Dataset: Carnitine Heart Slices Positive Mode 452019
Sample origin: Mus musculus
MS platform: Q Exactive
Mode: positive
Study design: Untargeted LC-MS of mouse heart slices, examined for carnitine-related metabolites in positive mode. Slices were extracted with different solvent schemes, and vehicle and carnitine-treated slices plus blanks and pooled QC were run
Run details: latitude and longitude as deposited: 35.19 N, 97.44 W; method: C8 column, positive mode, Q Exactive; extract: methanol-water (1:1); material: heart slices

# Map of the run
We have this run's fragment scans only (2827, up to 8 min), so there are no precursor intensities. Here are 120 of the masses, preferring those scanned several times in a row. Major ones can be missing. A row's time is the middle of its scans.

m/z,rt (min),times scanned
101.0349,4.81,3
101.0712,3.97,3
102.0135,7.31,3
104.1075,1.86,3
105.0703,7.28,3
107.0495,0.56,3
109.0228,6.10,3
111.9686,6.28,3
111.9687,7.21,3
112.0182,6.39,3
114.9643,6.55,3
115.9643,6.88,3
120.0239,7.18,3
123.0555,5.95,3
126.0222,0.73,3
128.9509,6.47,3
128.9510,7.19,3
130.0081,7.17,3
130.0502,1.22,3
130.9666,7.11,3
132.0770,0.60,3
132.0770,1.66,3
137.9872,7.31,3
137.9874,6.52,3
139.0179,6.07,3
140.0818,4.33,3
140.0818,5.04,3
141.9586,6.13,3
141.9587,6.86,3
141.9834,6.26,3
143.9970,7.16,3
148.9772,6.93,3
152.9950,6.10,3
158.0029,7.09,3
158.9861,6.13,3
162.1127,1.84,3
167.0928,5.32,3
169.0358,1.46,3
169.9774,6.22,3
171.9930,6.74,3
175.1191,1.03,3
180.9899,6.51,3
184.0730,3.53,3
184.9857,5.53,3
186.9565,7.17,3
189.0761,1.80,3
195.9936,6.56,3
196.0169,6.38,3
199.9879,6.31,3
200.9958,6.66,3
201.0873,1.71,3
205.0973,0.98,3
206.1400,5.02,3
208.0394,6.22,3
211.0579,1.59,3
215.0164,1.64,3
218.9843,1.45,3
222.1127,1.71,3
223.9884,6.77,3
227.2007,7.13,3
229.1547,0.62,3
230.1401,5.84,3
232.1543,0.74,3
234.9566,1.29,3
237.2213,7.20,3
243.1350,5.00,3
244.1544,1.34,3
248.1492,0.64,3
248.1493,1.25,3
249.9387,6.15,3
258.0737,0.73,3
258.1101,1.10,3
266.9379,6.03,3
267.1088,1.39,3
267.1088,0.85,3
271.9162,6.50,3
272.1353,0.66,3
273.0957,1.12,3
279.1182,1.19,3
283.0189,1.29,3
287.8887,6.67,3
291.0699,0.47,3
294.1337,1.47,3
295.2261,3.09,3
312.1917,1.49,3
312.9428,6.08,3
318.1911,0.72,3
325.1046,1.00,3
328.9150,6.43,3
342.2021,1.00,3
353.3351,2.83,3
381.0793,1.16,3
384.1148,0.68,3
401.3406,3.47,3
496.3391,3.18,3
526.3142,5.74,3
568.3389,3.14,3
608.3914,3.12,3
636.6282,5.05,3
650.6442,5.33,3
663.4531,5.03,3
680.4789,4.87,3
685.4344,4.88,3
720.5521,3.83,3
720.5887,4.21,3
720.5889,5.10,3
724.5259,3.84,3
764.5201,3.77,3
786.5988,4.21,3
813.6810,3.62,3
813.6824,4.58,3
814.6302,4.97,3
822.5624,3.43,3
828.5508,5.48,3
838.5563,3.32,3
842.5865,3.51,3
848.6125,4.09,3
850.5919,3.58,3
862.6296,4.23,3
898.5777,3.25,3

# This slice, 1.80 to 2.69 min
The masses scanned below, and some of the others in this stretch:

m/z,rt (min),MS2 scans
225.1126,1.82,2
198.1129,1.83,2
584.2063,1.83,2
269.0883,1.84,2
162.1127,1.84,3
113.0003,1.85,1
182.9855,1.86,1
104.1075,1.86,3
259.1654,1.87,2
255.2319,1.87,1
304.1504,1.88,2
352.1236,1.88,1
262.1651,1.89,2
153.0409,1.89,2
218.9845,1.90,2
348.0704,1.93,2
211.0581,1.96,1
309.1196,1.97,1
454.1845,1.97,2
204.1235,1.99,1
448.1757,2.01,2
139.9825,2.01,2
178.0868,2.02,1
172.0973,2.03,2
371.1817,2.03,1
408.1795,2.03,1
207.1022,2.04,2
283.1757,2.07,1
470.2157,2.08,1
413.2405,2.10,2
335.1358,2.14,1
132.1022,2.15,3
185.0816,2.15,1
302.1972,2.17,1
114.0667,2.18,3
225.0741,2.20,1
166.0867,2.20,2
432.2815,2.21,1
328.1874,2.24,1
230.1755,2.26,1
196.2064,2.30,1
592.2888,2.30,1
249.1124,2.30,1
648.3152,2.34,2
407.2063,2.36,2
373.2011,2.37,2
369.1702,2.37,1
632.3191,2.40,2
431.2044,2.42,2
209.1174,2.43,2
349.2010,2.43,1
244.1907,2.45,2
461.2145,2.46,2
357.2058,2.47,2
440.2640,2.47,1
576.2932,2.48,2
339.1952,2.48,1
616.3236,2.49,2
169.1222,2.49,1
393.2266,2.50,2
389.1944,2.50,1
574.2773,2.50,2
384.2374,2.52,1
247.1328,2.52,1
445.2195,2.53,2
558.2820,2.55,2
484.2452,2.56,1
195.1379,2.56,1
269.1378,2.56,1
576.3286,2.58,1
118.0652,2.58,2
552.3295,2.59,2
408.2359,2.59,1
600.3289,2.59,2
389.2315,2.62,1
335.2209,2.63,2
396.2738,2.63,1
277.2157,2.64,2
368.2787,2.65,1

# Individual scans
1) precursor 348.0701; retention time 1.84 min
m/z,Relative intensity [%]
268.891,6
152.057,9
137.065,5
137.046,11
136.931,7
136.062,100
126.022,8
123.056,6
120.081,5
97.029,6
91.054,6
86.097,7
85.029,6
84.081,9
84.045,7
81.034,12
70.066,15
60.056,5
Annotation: [M+H]+ of C10H14N5O7P, probably adenosine 5'-monophosphate, Nc1ncnc2c1ncn2C1OC(COP(=O)(O)O)C(O)C1O. Likely class: Purine nucleotides.
Chance of each structure for C10H14N5O7P [M+H]+:
- adenosine 5'-monophosphate, Nc1ncnc2c1ncn2C1OC(COP(=O)(O)O)C(O)C1O (0.73)
- 2'-Adenylic acid, Nc1ncnc2c1ncn2C1OC(CO)C(O)C1OP(=O)(O)O (0.03)
- not listed (0.24)
Peak assignments:
- 70.066 C4H8N+
- 81.034 C5H5O+
- 84.045 C4H6NO+
- 84.081 C5H10N+
- 85.029 C4H5O2+
- 86.097 C5H12N+
- 91.054 C7H7+
- 97.029 C5H5O2+
- 120.081 C8H10N+
- 123.056 C6H7N2O+
- 137.046 C5H5N4O+

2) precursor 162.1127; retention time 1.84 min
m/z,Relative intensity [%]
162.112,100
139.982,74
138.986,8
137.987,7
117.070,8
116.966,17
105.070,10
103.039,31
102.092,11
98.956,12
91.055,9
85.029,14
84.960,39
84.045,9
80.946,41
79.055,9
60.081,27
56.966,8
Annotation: The ion is C7H16NO3+. Some main peaks are unassigned, so the spectrum may be mixed.

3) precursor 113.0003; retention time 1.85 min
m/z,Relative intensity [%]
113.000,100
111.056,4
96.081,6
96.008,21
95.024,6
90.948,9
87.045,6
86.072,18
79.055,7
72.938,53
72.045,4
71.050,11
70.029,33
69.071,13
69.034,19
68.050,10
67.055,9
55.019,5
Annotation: No annotation.

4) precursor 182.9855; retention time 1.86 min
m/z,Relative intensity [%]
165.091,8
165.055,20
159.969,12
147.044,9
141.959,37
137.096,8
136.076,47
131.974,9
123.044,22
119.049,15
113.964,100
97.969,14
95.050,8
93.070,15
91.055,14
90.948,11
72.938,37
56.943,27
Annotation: Likely inorganic or metal-containing ion.

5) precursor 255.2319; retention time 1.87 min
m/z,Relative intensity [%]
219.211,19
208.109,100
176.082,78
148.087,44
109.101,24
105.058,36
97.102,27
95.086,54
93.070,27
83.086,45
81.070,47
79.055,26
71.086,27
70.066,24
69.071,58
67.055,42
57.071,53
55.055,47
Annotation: Neutral losses: 2 H2O to 219.211. Small ions: 109.101 C8H13+, 97.102 C7H13+, 95.086 C7H11+, 83.086 C6H11+, 81.070 C6H9+, 71.086 C5H11+, 69.071 C5H9+, 67.055 C5H7+, 57.071 C4H9+, 55.055 C4H7+.

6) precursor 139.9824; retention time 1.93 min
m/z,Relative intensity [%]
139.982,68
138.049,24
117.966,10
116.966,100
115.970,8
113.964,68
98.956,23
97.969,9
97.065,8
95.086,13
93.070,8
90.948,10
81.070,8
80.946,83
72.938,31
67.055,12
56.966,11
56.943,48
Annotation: Likely inorganic or metal-containing ion.

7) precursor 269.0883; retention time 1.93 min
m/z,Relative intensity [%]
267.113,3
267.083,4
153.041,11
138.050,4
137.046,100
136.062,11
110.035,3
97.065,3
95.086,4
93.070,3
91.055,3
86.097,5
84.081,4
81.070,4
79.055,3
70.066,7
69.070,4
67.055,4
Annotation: [M+H]+ of C10H12N4O5, probably Inosine, O=c1nc[nH]c2c1ncn2C1OC(CO)C(O)C1O. Likely class: Purine nucleosides.
Chance of each structure for C10H12N4O5 [M+H]+:
- Inosine, O=c1nc[nH]c2c1ncn2C1OC(CO)C(O)C1O (0.83)
- not listed (0.17)
Peak assignments:
- 69.070 C5H9+
- 70.066 C4H8N+
- 81.070 C6H9+
- 84.081 C5H10N+
- 95.086 C7H11+
- 137.046 C5H5N4O+ (piece *n1cnc2c(=O)nc[nH]c21)
- 153.041 C5H5N4O2+

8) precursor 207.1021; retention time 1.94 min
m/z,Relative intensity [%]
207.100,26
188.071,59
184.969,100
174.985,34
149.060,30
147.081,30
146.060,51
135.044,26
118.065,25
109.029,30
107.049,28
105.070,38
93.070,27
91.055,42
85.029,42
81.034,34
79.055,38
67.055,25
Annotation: Small ions: 105.070 C8H9+, 93.070 C7H9+, 91.055 C7H7+, 85.029 C4H5O2+, 81.034 C5H5O+, 79.055 C6H7+, 67.055 C5H7+. Often a marker: 91.055 (benzyl or tropylium); isomers are possible.

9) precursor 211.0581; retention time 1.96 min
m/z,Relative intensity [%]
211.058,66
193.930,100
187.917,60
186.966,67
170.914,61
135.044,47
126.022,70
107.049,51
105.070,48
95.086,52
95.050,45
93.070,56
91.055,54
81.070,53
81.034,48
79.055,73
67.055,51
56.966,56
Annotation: Small ions: 95.050 C6H7O+, 81.070 C6H9+, 81.034 C5H5O+, 79.055 C6H7+, 67.055 C5H7+.

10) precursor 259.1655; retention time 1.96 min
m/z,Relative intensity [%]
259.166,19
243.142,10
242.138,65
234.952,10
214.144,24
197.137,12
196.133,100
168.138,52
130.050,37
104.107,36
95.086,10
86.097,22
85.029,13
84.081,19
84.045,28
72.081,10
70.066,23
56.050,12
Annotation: Best ion formula, uncertain: C12H23N2O4+.
Peak assignments:
- 56.050 C3H6N+
- 70.066 C4H8N+
- 72.081 C4H10N+
- 84.045 C4H6NO+
- 84.081 C5H10N+
- 85.029 C4H5O2+
- 86.097 C5H12N+
- 95.086 C7H11+
- 104.107 C5H14NO+
- 130.050 C5H8NO3+
- 168.138 C10H18NO+ (C2H5NO3 lost)
- 196.133 C11H18NO2+ (CH5NO2 lost)
- 214.144 C11H20NO3+ (CH3NO lost)
- 259.166 C12H23N2O4+ (precursor)

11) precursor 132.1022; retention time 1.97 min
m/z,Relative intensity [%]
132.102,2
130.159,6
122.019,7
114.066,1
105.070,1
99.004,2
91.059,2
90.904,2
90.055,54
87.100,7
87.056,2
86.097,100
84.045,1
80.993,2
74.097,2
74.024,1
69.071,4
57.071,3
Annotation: Tentatively Leucine, CC(C)CC(N)C(=O)O or a related isomer (C6H13NO2, [M+H]+). Likely class: Carboxylic acids and derivatives.
Peak assignments:
- 86.097 C5H12N+ (CH2O2 lost)
- 90.055 C3H8NO2+ (C3H6 lost)
- 132.102 C6H14NO2+ (precursor)

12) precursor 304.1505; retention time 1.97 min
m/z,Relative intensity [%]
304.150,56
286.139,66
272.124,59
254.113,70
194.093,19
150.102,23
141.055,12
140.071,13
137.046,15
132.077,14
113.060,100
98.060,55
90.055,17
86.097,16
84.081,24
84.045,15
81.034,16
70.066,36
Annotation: Tentative formulas, best first: C12H22N3O6+, score 0.85. Top candidate: [M+H]+ of C12H21N3O6. If C12H22N3O6+: fragment formulas: 286.139 C12H20N3O5+, 272.124 C11H18N3O5+, 254.113 C11H16N3O4+, 194.093 C9H12N3O2+, 150.102 C8H12N3+, 141.055 C7H9O3+, 140.071 C7H10NO2+, 137.046 C4H9O5+, 132.077 C4H10N3O2+, 113.060 C6H9O2+, 98.060 C5H8NO+, 90.055 C3H8NO2+, 86.097 C5H12N+, 84.081 C5H10N+, 84.045 C4H6NO+, 81.034 C5H5O+, 70.066 C4H8N+.

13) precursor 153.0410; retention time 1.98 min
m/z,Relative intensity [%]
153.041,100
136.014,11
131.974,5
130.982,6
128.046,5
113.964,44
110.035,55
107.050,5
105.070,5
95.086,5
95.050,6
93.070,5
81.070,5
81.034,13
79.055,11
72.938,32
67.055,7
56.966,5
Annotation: Ion C5H5N4O2+, likely [M+H]+ of C5H4N4O2; structure open.

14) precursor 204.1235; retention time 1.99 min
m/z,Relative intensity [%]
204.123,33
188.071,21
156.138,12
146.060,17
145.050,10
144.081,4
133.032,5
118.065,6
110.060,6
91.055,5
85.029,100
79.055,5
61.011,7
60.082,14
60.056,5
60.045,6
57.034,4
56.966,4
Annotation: Best ion formula, uncertain: C9H18NO4+.
Peak assignments:
- 57.034 C3H5O+
- 60.045 C2H6NO+
- 60.082 C3H10N+
- 79.055 C6H7+
- 85.029 C4H5O2+
- 91.055 C7H7+
- 110.060 C6H8NO+
- 118.065 C8H8N+
- 145.050 C6H9O4+ (C3H9N lost)
- 204.123 C9H18NO4+ (precursor)

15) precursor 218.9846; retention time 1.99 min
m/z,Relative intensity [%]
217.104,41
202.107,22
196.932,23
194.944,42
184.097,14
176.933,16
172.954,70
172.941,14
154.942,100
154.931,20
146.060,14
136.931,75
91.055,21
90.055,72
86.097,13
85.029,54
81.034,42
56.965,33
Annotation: Likely inorganic or metal-containing ion.

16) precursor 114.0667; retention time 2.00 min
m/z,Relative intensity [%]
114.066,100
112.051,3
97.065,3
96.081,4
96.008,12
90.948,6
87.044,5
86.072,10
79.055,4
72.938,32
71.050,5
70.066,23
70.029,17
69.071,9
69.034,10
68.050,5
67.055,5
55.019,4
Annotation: Best ion formula, uncertain: C4H8N3O+.

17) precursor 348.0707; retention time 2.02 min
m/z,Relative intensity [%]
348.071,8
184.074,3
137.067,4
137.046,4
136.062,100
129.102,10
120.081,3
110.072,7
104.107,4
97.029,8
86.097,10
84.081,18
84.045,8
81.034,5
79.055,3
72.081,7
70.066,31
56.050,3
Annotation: Ion C10H15N5O7P+, likely [M+H]+ of C10H14N5O7P; structure open.
Peak assignments:
- 70.066 C4H8N+
- 72.081 C4H10N+
- 81.034 C5H5O+
- 84.045 C4H6NO+
- 84.081 C5H10N+
- 86.097 C5H12N+
- 97.029 C5H5O2+
- 110.072 C5H8N3+
- 129.102 C6H13N2O+
- 137.046 C5H5N4O+
- 348.071 C10H15N5O7P+ (precursor)

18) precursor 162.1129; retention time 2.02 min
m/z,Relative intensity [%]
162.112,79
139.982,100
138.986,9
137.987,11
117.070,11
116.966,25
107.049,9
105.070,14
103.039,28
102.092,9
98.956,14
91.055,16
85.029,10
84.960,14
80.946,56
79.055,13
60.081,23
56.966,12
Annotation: The ion is C7H16NO3+. Some main peaks are unassigned, so the spectrum may be mixed.

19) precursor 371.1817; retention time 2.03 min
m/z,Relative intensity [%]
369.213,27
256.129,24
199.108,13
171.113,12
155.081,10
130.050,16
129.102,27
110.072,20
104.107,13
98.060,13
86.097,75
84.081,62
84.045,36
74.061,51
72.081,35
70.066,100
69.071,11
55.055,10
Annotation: Tentative formulas, best first: C17H27N2O7+, score 0.16. Small ions: 130.050 C5H8NO3+, 104.107 C5H14NO+, 98.060 C5H8NO+, 86.097 C5H12N+, 84.081 C5H10N+, 84.045 C4H6NO+, 74.061 C3H8NO+, 72.081 C4H10N+, 70.066 C4H8N+, 69.071 C5H9+, 55.055 C4H7+. Often a marker: 84.081 (lysine or pipecolate immonium), 84.045 (glutamate or glutamine fragment), 70.066 (proline immonium); isomers are possible.

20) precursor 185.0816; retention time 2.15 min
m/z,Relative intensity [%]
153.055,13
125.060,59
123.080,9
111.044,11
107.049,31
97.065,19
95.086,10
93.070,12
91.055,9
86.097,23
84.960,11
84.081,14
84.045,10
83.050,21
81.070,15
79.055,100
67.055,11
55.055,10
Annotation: Small ions: 97.065 C6H9O+, 95.086 C7H11+, 93.070 C7H9+, 91.055 C7H7+, 83.050 C5H7O+, 81.070 C6H9+, 79.055 C6H7+, 67.055 C5H7+, 55.055 C4H7+.

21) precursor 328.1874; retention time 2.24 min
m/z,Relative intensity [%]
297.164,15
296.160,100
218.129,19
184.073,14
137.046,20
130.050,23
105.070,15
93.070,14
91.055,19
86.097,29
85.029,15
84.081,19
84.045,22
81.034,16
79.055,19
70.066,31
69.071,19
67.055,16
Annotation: Small ions: 130.050 C5H8NO3+, 105.070 C8H9+, 93.070 C7H9+, 91.055 C7H7+, 86.097 C5H12N+, 85.029 C4H5O2+, 84.081 C5H10N+, 84.045 C4H6NO+, 81.034 C5H5O+, 79.055 C6H7+, 70.066 C4H8N+, 69.071 C5H9+, 67.055 C5H7+. Often a marker: 91.055 (benzyl or tropylium), 84.081 (lysine or pipecolate immonium), 84.045 (glutamate or glutamine fragment); isomers are possible.

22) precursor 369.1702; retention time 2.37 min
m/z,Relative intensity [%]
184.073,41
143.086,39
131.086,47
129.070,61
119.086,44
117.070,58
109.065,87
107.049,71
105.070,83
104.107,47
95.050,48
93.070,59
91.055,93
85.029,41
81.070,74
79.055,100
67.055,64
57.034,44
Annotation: Small ions: 143.086 C11H11+, 131.086 C10H11+, 129.070 C10H9+, 119.086 C9H11+, 117.070 C9H9+, 105.070 C8H9+, 104.107 C5H14NO+, 95.050 C6H7O+, 93.070 C7H9+, 91.055 C7H7+, 85.029 C4H5O2+, 81.070 C6H9+, 79.055 C6H7+, 67.055 C5H7+, 57.034 C3H5O+. Often a marker: 104.107 (choline), 91.055 (benzyl or tropylium); isomers are possible.

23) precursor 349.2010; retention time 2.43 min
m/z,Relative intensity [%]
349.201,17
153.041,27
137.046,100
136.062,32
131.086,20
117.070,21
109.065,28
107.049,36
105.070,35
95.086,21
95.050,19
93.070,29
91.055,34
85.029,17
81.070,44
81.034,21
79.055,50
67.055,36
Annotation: The ion is C20H29O5+.
Peak assignments:
- 67.055 C5H7+
- 79.055 C6H7+
- 81.034 C5H5O+
- 81.070 C6H9+
- 85.029 C4H5O2+
- 91.055 C7H7+
- 93.070 C7H9+
- 95.050 C6H7O+
- 95.086 C7H11+
- 105.070 C8H9+
- 107.049 C7H7O+
- 109.065 C7H9O+
- 117.070 C9H9+
- 131.086 C10H11+
- 137.046 C4H9O5+
- 349.201 C20H29O5+ (precursor)

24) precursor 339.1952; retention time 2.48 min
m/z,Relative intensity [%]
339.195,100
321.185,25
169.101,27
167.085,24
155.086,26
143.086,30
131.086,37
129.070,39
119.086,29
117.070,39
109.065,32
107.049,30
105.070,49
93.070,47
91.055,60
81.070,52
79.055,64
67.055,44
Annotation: The ion is best explained as C22H27O3+.
Peak assignments:
- 67.055 C5H7+
- 79.055 C6H7+
- 81.070 C6H9+
- 91.055 C7H7+
- 93.070 C7H9+
- 105.070 C8H9+
- 107.049 C7H7O+
- 109.065 C7H9O+
- 117.070 C9H9+
- 119.086 C9H11+
- 129.070 C10H9+
- 131.086 C10H11+
- 143.086 C11H11+
- 155.086 C12H11+
- 167.085 C13H11+
- 169.101 C13H13+
- 321.185 C22H25O2+ (H2O lost)
- 339.195 C22H27O3+ (precursor)

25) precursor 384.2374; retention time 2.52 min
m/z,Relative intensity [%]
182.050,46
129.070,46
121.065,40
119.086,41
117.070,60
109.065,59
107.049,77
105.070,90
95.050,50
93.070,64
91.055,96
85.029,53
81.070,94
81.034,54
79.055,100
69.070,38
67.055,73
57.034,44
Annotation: The ion is C20H34NO6+.
Peak assignments:
- 57.034 C3H5O+
- 67.055 C5H7+
- 69.070 C5H9+
- 79.055 C6H7+
- 81.034 C5H5O+
- 81.070 C6H9+
- 85.029 C4H5O2+
- 91.055 C7H7+
- 93.070 C7H9+
- 95.050 C6H7O+
- 105.070 C8H9+
- 107.049 C7H7O+
- 109.065 C7H9O+
- 117.070 C9H9+
- 119.086 C9H11+
- 121.065 C8H9O+
- 129.070 C10H9+

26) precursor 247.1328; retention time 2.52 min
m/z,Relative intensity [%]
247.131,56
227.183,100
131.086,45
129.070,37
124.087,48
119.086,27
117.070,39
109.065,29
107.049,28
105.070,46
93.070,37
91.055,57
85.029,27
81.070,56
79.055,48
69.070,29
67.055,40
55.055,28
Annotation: Small ions: 131.086 C10H11+, 129.070 C10H9+, 124.087 C6H10N3+, 119.086 C9H11+, 117.070 C9H9+, 105.070 C8H9+, 93.070 C7H9+, 91.055 C7H7+, 85.029 C4H5O2+, 81.070 C6H9+, 79.055 C6H7+, 69.070 C5H9+, 67.055 C5H7+, 55.055 C4H7+. Often a marker: 91.055 (benzyl or tropylium); isomers are possible.

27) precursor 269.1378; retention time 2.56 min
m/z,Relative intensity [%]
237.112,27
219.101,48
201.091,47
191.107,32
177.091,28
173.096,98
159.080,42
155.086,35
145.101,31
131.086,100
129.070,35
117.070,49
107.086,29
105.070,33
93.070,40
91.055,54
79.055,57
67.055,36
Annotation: Ion C14H21O5+, likely [M+H]+ of C14H20O5; structure open.
Peak assignments:
- 67.055 C5H7+
- 79.055 C6H7+
- 91.055 C7H7+
- 93.070 C7H9+
- 105.070 C8H9+
- 107.086 C8H11+
- 117.070 C9H9+
- 129.070 C10H9+
- 131.086 C10H11+
- 145.101 C11H13+
- 155.086 C12H11+
- 159.080 C11H11O+
- 173.096 C12H13O+
- 177.091 C11H13O2+ (C3H8O3 lost)
- 191.107 C12H15O2+ (C2H6O3 lost)
- 201.091 C13H13O2+
- 219.101 C13H15O3+
- 237.112 C13H17O4+ (CH4O lost)

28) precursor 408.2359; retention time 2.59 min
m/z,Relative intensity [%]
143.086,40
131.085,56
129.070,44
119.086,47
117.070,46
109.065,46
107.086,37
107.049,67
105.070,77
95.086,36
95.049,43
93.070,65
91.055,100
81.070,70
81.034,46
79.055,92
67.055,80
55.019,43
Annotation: Tentative formulas, best first: C22H34NO6+, score 0.40. Small ions: 143.086 C11H11+, 131.085 C10H11+, 129.070 C10H9+, 119.086 C9H11+, 117.070 C9H9+, 107.086 C8H11+, 105.070 C8H9+, 95.086 C7H11+, 93.070 C7H9+, 91.055 C7H7+, 81.070 C6H9+, 81.034 C5H5O+, 79.055 C6H7+, 67.055 C5H7+, 55.019 C3H3O+. Often a marker: 91.055 (benzyl or tropylium); isomers are possible.

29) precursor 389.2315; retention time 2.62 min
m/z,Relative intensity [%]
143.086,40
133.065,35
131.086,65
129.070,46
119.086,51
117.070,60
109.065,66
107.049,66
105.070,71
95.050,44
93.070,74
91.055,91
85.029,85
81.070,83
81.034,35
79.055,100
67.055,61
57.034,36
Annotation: Ion C23H33O5+, likely [M+H]+ of C23H32O5; structure open.
Peak assignments:
- 57.034 C3H5O+
- 67.055 C5H7+
- 79.055 C6H7+
- 81.034 C5H5O+
- 81.070 C6H9+
- 85.029 C4H5O2+
- 91.055 C7H7+
- 93.070 C7H9+
- 95.050 C6H7O+
- 105.070 C8H9+
- 107.049 C7H7O+
- 109.065 C7H9O+
- 117.070 C9H9+
- 119.086 C9H11+
- 129.070 C10H9+
- 131.086 C10H11+
- 133.065 C9H9O+
- 143.086 C11H11+

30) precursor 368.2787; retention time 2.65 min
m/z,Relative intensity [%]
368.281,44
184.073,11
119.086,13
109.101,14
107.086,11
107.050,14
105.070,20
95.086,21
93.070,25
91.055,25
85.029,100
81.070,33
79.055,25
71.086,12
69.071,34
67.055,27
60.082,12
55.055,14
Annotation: The ion is C21H38NO4+.
Peak assignments:
- 55.055 C4H7+
- 60.082 C3H10N+
- 67.055 C5H7+
- 69.071 C5H9+
- 71.086 C5H11+
- 79.055 C6H7+
- 81.070 C6H9+
- 85.029 C4H5O2+
- 91.055 C7H7+
- 93.070 C7H9+
- 95.086 C7H11+
- 105.070 C8H9+
- 107.050 C7H7O+
- 107.086 C8H11+
- 109.101 C8H13+
- 119.086 C9H11+
- 368.281 C21H38NO4+ (precursor)

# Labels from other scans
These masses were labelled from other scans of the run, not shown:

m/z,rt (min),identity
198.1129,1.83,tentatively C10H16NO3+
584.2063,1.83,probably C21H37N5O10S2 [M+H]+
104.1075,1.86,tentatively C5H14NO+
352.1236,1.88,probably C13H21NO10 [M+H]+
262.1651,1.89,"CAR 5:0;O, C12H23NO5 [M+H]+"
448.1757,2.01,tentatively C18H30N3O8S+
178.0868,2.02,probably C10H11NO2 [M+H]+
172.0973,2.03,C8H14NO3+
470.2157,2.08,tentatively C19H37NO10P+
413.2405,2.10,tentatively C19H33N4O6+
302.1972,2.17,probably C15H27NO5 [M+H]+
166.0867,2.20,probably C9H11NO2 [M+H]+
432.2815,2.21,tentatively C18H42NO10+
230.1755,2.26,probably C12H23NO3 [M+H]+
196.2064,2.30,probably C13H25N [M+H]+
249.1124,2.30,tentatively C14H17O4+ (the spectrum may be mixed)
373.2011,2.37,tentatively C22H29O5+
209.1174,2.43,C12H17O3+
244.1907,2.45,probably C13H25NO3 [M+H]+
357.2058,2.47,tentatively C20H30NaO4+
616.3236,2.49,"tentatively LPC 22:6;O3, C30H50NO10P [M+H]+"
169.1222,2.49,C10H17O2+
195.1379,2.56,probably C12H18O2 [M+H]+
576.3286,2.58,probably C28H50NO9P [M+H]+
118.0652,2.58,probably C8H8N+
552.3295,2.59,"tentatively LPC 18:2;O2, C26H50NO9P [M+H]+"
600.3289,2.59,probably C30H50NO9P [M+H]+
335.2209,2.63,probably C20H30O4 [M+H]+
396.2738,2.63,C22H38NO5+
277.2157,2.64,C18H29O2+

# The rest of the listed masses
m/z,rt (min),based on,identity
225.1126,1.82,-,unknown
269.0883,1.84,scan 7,"likely Inosine, C10H12N4O5 [M+H]+"
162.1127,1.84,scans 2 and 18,probably C7H16NO3+ (the spectrum may be mixed)
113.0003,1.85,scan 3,unknown
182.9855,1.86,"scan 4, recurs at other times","probably an inorganic or metal-containing ion (perhaps background, or a peak's tail)"
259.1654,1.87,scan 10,tentatively C12H23N2O4+
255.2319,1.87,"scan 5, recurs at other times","unknown (perhaps background, or a peak's tail)"
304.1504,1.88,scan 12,unknown
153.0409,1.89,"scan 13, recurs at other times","probably C5H4N4O2 [M+H]+ (perhaps background, or a peak's tail)"
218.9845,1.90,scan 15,probably an inorganic or metal-containing ion
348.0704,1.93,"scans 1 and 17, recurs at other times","likely adenosine 5'-monophosphate, C10H14N5O7P [M+H]+ (perhaps background, or a peak's tail)"
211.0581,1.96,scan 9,unknown
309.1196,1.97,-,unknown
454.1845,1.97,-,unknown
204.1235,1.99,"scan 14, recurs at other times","tentatively C9H18NO4+ (perhaps background, or a peak's tail)"
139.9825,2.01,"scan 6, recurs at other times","probably an inorganic or metal-containing ion (perhaps background, or a peak's tail)"
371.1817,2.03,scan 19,unknown
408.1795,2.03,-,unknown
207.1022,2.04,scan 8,unknown
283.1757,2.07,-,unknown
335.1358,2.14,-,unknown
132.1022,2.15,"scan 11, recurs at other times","tentatively Leucine or an isomer, C6H13NO2 [M+H]+ (perhaps background, or a peak's tail)"
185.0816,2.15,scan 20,unknown
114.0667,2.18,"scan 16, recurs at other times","tentatively C4H8N3O+ (perhaps background, or a peak's tail)"
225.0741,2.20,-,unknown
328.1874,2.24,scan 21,unknown
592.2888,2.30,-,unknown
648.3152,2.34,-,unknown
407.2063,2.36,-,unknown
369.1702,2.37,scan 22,unknown
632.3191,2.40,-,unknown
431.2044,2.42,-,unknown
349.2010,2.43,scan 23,C20H29O5+
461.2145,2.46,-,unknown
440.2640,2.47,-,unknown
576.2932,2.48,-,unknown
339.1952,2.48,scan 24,C22H27O3+
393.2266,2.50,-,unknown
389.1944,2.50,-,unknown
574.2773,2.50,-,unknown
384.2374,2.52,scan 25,C20H34NO6+
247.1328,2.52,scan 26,unknown
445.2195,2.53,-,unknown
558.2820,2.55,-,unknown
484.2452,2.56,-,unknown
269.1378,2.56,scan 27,probably C14H20O5 [M+H]+
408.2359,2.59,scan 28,unknown
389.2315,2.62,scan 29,probably C23H32O5 [M+H]+
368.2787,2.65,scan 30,C21H38NO4+